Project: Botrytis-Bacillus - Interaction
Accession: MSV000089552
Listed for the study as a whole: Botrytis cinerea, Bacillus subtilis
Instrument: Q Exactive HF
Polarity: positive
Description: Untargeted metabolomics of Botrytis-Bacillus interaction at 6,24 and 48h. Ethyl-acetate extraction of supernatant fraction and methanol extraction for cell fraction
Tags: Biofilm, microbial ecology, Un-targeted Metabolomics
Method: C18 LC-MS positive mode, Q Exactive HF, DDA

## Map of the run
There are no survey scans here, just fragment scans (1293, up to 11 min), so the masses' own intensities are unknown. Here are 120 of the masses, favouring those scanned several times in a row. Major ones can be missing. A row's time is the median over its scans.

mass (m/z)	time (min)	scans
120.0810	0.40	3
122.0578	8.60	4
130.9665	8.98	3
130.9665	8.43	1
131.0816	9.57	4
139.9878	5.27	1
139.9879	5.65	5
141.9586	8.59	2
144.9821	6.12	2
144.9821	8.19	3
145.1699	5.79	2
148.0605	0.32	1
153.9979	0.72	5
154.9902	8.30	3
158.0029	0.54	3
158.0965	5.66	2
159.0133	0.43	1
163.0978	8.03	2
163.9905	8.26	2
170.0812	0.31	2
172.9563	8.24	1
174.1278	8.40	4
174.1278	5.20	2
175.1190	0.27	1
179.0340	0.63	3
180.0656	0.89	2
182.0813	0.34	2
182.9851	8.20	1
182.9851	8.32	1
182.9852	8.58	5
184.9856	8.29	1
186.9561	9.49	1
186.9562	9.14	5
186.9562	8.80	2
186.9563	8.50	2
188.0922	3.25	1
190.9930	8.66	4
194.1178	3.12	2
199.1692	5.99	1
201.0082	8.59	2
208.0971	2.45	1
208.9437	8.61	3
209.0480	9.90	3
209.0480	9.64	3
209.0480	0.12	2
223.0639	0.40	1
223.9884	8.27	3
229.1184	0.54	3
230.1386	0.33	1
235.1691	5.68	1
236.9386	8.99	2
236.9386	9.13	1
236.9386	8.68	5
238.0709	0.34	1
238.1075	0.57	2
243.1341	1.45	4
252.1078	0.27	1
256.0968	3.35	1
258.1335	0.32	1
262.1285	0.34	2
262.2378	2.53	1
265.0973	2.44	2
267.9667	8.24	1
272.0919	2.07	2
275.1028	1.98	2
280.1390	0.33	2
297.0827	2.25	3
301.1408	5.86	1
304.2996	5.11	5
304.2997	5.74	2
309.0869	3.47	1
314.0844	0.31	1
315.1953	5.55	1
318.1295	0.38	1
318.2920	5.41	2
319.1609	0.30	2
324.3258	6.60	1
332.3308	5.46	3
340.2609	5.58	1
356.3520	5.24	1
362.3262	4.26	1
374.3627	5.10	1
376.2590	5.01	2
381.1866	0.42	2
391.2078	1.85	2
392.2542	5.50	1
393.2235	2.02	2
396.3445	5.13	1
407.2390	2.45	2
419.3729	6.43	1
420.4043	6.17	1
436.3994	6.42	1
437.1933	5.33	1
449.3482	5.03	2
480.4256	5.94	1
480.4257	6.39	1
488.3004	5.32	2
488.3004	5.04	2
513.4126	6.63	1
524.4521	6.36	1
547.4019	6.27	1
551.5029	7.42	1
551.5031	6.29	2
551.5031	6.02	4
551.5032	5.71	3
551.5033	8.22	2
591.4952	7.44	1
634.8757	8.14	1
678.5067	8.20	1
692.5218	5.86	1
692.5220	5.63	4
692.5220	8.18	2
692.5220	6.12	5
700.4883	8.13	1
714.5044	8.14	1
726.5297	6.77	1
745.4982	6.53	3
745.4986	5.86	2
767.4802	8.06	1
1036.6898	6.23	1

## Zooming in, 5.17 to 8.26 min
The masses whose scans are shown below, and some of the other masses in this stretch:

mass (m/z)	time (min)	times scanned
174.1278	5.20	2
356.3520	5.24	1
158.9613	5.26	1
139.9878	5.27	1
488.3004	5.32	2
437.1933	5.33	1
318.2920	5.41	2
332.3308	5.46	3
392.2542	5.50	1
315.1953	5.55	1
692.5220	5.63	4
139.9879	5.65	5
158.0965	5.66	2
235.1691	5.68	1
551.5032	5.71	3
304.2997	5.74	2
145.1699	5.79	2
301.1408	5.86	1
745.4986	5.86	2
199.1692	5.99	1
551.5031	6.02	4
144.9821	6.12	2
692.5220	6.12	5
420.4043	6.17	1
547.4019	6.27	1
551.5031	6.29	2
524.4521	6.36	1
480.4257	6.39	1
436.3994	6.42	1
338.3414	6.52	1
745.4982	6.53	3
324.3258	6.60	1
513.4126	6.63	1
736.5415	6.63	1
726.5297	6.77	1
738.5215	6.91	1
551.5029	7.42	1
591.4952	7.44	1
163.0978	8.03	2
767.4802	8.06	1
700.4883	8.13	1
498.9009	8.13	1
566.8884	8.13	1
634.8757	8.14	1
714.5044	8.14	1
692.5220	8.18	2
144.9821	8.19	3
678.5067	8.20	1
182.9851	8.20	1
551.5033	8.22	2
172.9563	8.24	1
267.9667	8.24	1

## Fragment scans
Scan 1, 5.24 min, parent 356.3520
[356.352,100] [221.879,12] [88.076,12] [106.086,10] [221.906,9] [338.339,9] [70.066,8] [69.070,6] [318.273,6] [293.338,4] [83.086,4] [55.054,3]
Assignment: Composition C22H46NO2+; not identified further.
Peak assignments:
55.054: C4H7+
69.070: C5H9+
70.066: C4H8N+
83.086: C6H11+
88.076: C4H10NO+
106.086: C4H12NO2+
356.352: C22H46NO2+ (precursor)

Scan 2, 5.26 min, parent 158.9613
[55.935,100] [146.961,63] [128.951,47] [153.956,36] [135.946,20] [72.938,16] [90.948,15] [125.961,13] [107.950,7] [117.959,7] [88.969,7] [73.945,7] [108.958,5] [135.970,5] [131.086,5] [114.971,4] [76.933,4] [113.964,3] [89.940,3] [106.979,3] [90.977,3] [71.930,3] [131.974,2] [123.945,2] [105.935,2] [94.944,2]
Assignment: Likely salt cluster ion.

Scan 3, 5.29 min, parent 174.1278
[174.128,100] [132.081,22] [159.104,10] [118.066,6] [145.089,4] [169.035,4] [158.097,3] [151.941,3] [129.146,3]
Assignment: [M+H]+ of C12H15N; best candidate, uncertain: 2,2,4-Trimethyl-1,2-dihydroquinoline, CC1=CC(C)(C)Nc2ccccc21. Class: Quinolines and derivatives.
Ranked candidates for C12H15N [M+H]+:
2,2,4-Trimethyl-1,2-dihydroquinoline, CC1=CC(C)(C)Nc2ccccc21 0.65
none of these 0.35
Peak assignments:
118.066: C8H8N+
132.081: C9H10N+
145.089: C10H11N+•
158.097: C11H12N+
159.104: C11H13N+•
174.128: C12H16N+ (precursor)

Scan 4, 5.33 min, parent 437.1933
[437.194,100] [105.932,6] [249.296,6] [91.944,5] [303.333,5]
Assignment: Ion formula probably C24H30NaO6+. A better scan would help confirm this.

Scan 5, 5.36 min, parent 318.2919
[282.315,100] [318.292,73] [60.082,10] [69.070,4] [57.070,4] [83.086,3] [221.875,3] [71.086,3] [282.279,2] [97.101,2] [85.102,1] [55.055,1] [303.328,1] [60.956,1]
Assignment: Ion formula probably C19H41ClN+.
Peak assignments:
60.082: C3H10N+
282.315: C19H40N+
318.292: C19H41ClN+ (precursor)

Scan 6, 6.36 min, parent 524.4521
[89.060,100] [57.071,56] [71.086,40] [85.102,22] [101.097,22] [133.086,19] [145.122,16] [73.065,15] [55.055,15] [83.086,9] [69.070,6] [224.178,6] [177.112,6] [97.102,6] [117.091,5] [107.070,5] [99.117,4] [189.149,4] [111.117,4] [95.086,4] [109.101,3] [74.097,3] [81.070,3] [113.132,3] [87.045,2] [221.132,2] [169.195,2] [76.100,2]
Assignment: Tentatively CCCCCCCCCCCCCCCCOCCOCCOCCOCCOCCOCCO or a related isomer (C28H58O7, [M+NH4]+). Class: Organooxygen compounds.
Peak assignments:
55.055: C4H7+
57.071: C4H9+
69.070: C5H9+
71.086: C5H11+
73.065: C4H9O+
83.086: C6H11+
85.102: C6H13+
97.102: C7H13+
99.117: C7H15+
101.097: C6H13O+
107.070: C4H11O3+
117.091: C6H13O2+
145.122: C8H17O2+
189.149: C10H21O3+

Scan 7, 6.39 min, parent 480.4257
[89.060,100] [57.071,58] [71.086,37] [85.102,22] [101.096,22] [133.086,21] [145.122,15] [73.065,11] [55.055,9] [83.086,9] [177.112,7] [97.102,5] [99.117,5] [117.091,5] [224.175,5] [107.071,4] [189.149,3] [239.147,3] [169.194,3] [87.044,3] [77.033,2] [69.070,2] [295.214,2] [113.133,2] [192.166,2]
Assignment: Tentatively CCCCCCCCCCCCOCCOCCOCCOCCOCCOCCCC or a related isomer (C26H54O6, [M+NH4]+).
Peak assignments:
55.055: C4H7+
57.071: C4H9+
71.086: C5H11+
73.065: C4H9O+
83.086: C6H11+
85.102: C6H13+
97.102: C7H13+
99.117: C7H15+
101.096: C6H13O+
107.071: C4H11O3+
117.091: C6H13O2+
145.122: C8H17O2+

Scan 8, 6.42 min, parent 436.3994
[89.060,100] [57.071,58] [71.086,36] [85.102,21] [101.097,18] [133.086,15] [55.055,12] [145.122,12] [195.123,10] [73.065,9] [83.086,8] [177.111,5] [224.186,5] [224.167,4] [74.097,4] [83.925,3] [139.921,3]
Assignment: Tentatively 1-[2-[2-[2-(2-butoxyethoxy)ethoxy]ethoxy]ethoxy]dodecane, CCCCCCCCCCCCOCCOCCOCCOCCOCCCC or a related isomer (C24H50O5, [M+NH4]+). Class: Organooxygen compounds.
Peak assignments:
55.055: C4H7+
57.071: C4H9+
71.086: C5H11+
73.065: C4H9O+
83.086: C6H11+
85.102: C6H13+
101.097: C6H13O+
145.122: C8H17O2+
195.123: C8H19O5+

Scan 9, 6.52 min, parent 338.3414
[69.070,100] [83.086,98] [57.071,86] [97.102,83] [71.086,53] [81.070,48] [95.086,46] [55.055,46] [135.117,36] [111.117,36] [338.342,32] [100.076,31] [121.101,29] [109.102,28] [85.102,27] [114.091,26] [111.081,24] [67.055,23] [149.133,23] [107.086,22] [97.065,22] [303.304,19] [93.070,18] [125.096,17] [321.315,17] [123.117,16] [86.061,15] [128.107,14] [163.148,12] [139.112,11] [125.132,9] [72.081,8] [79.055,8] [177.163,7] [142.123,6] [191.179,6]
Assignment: Likely formula C22H43NO ([M+H]+, ion C22H44NO+). Class: Fatty Acyls.
Peak assignments:
55.055: C4H7+
57.071: C4H9+
67.055: C5H7+
69.070: C5H9+
71.086: C5H11+
72.081: C4H10N+
79.055: C6H7+
81.070: C6H9+
83.086: C6H11+
85.102: C6H13+
86.061: C4H8NO+
93.070: C7H9+
95.086: C7H11+
97.065: C6H9O+
97.102: C7H13+
100.076: C5H10NO+
107.086: C8H11+
109.102: C8H13+
111.081: C7H11O+
111.117: C8H15+
114.091: C6H12NO+
121.101: C9H13+
123.117: C9H15+
125.096: C8H13O+
125.132: C9H17+
128.107: C7H14NO+
135.117: C10H15+
139.112: C9H15O+
142.123: C8H16NO+
149.133: C11H17+
163.148: C12H19+
177.163: C13H21+
321.315: C22H41O+
338.342: C22H44NO+ (precursor)

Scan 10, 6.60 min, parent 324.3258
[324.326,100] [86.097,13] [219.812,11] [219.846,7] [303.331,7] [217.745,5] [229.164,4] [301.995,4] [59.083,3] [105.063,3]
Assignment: Ion formula probably C21H42NO+. A better scan would help confirm this.

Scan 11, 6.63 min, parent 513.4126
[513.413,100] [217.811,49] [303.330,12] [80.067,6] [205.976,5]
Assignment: Composition C28H58NaO6+; not identified further. This ion alone may not settle the call.

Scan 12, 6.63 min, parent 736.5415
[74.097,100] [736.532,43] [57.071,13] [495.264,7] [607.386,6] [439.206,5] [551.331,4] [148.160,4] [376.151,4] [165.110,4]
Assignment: Ion formula probably C51H71NNaO+. A better scan would help confirm this.
Peak assignments:
57.071: C4H9+
74.097: C4H12N+

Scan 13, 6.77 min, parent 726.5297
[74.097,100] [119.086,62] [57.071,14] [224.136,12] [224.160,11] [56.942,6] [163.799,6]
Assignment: Small ions: 119.086 C9H11+, 74.097 C4H12N+. Formula: undetermined. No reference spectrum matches.

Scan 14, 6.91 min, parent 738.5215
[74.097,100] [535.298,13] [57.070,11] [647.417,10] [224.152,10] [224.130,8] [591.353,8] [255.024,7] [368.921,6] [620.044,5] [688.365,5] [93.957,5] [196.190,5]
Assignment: Small ions: 74.097 C4H12N+, 57.070 C4H9+. Formula: undetermined. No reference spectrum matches.

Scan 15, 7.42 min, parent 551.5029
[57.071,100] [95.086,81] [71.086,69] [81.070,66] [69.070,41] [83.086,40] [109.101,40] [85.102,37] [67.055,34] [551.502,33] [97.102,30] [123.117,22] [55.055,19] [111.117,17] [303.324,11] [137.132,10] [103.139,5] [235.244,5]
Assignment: Ion formula probably C35H67O4+.
Peak assignments:
55.055: C4H7+
57.071: C4H9+
67.055: C5H7+
69.070: C5H9+
71.086: C5H11+
81.070: C6H9+
83.086: C6H11+
85.102: C6H13+
95.086: C7H11+
97.102: C7H13+
109.101: C8H13+
111.117: C8H15+
123.117: C9H15+
137.132: C10H17+
551.502: C35H67O4+ (precursor)

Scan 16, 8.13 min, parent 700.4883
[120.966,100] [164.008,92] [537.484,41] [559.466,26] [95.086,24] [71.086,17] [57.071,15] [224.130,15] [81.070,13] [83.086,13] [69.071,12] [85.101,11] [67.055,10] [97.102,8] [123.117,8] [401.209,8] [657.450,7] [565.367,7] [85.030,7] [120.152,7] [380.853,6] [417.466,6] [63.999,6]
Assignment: Composition C36H72NNaO8P+; not identified further. Class: Glycerophospholipids.
Peak assignments:
57.071: C4H9+
67.055: C5H7+
69.071: C5H9+
71.086: C5H11+
81.070: C6H9+
83.086: C6H11+
85.101: C6H13+
95.086: C7H11+
97.102: C7H13+
123.117: C9H15+
164.008: C2H8NNaO4P+

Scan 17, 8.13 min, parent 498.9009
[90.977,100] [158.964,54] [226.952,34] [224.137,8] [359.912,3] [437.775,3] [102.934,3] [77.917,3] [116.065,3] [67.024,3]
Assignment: Likely salt cluster ion.

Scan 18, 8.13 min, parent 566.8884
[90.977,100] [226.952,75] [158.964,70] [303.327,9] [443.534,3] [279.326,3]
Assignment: Likely salt cluster ion.

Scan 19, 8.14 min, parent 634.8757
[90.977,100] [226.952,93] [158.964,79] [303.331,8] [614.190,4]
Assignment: Likely salt cluster ion.

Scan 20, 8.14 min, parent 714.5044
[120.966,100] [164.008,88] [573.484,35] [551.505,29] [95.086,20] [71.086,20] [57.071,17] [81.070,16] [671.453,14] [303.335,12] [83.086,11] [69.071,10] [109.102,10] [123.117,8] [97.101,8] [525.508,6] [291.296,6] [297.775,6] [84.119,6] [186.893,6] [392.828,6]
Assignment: Composition C37H74NNaO8P+; not identified further.
Peak assignments:
57.071: C4H9+
69.071: C5H9+
71.086: C5H11+
81.070: C6H9+
83.086: C6H11+
95.086: C7H11+
97.101: C7H13+
109.102: C8H13+
123.117: C9H15+
164.008: C2H8NNaO4P+
551.505: C35H67O4+

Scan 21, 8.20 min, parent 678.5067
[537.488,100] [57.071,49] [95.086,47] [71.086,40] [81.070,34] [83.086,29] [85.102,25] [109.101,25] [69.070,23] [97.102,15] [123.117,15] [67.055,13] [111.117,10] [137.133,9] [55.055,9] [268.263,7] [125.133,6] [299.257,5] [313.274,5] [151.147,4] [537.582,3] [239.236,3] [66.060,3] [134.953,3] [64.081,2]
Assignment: PE 31:0, C36H72NO8P, [M+H]+; phosphatidylethanolamine by its class-specific fragments.
Peak assignments:
55.055: C4H7+
57.071: C4H9+
67.055: C5H7+
69.070: C5H9+
71.086: C5H11+
81.070: C6H9+
83.086: C6H11+
85.102: C6H13+
95.086: C7H11+
97.102: C7H13+
109.101: C8H13+
111.117: C8H15+
123.117: C9H15+
125.133: C9H17+
137.133: C10H17+
268.263: C17H34NO+
313.274: C19H37O3+
537.488: C34H65O4+

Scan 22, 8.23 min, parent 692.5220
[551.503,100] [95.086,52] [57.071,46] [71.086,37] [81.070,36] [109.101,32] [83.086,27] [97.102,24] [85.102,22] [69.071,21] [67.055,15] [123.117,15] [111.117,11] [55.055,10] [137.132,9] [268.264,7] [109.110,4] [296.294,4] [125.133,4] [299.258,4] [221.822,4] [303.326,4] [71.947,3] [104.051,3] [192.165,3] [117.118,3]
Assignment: Fragments are those of a phosphatidylethanolamine. Mass fits PE 32:0, C37H74NO8P, as [M+H]+. Sum composition; the individual chains are not resolved.
Peak assignments:
55.055: C4H7+
57.071: C4H9+
67.055: C5H7+
69.071: C5H9+
71.086: C5H11+
81.070: C6H9+
83.086: C6H11+
85.102: C6H13+
95.086: C7H11+
97.102: C7H13+
109.101: C8H13+
111.117: C8H15+
123.117: C9H15+
125.133: C9H17+
137.132: C10H17+
268.264: C17H34NO+
299.258: C18H35O3+
551.503: C35H67O4+

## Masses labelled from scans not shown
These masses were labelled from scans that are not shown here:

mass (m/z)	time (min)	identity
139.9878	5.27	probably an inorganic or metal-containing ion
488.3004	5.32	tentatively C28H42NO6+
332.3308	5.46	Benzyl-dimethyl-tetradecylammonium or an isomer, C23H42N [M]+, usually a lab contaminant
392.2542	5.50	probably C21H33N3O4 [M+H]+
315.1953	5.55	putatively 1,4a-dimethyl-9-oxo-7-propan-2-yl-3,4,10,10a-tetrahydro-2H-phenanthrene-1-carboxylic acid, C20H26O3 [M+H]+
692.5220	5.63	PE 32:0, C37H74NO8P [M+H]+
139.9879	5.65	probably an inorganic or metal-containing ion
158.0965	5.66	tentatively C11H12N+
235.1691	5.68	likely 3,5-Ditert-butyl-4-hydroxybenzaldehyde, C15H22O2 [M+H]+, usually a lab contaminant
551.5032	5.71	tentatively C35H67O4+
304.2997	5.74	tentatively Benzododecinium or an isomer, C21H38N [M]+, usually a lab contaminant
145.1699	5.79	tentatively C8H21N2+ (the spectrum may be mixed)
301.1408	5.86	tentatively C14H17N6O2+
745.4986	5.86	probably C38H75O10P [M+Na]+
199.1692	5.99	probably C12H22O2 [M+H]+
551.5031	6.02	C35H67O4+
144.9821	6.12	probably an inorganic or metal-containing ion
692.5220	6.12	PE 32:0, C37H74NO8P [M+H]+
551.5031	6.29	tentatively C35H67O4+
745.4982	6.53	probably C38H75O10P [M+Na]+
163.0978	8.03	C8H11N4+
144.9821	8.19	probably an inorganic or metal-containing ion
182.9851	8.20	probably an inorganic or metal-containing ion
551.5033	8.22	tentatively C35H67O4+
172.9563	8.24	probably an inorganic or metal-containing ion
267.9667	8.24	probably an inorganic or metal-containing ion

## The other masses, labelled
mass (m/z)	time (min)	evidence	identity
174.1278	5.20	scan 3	tentatively 2,2,4-Trimethyl-1,2-dihydroquinoline, C12H15N [M+H]+, usually a lab contaminant
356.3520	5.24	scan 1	C22H46NO2+
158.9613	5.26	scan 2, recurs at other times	probably a salt cluster ion (perhaps background, or a peak's tail)
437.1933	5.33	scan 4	tentatively C24H30NaO6+
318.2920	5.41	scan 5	tentatively C19H41ClN+
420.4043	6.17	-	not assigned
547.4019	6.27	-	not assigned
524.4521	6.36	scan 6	tentatively CCCCCCCCCCCCCCCCOCCOCCOCCOCCOCCOCCO or an isomer, C28H58O7 [M+NH4]+, usually a lab contaminant
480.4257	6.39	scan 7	tentatively CCCCCCCCCCCCOCCOCCOCCOCCOCCOCCCC or an isomer, C26H54O6 [M+NH4]+, usually a lab contaminant
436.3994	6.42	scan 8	tentatively 1-[2-[2-[2-(2-butoxyethoxy)ethoxy]ethoxy]ethoxy]dodecane or an isomer, C24H50O5 [M+NH4]+, usually a lab contaminant
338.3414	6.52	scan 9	probably C22H43NO [M+H]+
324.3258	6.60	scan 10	tentatively C21H42NO+
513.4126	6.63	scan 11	probably C28H58NaO6+
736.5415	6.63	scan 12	tentatively C51H71NNaO+
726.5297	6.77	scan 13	not assigned
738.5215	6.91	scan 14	not assigned
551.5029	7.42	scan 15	tentatively C35H67O4+
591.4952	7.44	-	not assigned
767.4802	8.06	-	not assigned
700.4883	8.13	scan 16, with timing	probably [M+Na]+ of the molecule that gives 678.5067 (PE 31:0)
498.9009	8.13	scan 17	probably a salt cluster ion
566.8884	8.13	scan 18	probably a salt cluster ion
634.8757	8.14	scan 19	probably a salt cluster ion
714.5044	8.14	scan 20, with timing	probably [M+Na]+ of the molecule that gives 692.5220 (PE 32:0)
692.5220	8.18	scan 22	PE 32:0, C37H74NO8P [M+H]+
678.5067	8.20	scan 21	PE 31:0, C36H72NO8P [M+H]+

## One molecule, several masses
- At 8.18 min, 2 masses probably come from one molecule, PE 32:0 (C37H74NO8P): 692.5220 [M+H]+ and 714.5044 [M+Na]+.
- At 8.20 min, 2 masses probably come from one molecule, PE 31:0 (C36H72NO8P): 678.5067 [M+H]+ and 700.4883 [M+Na]+.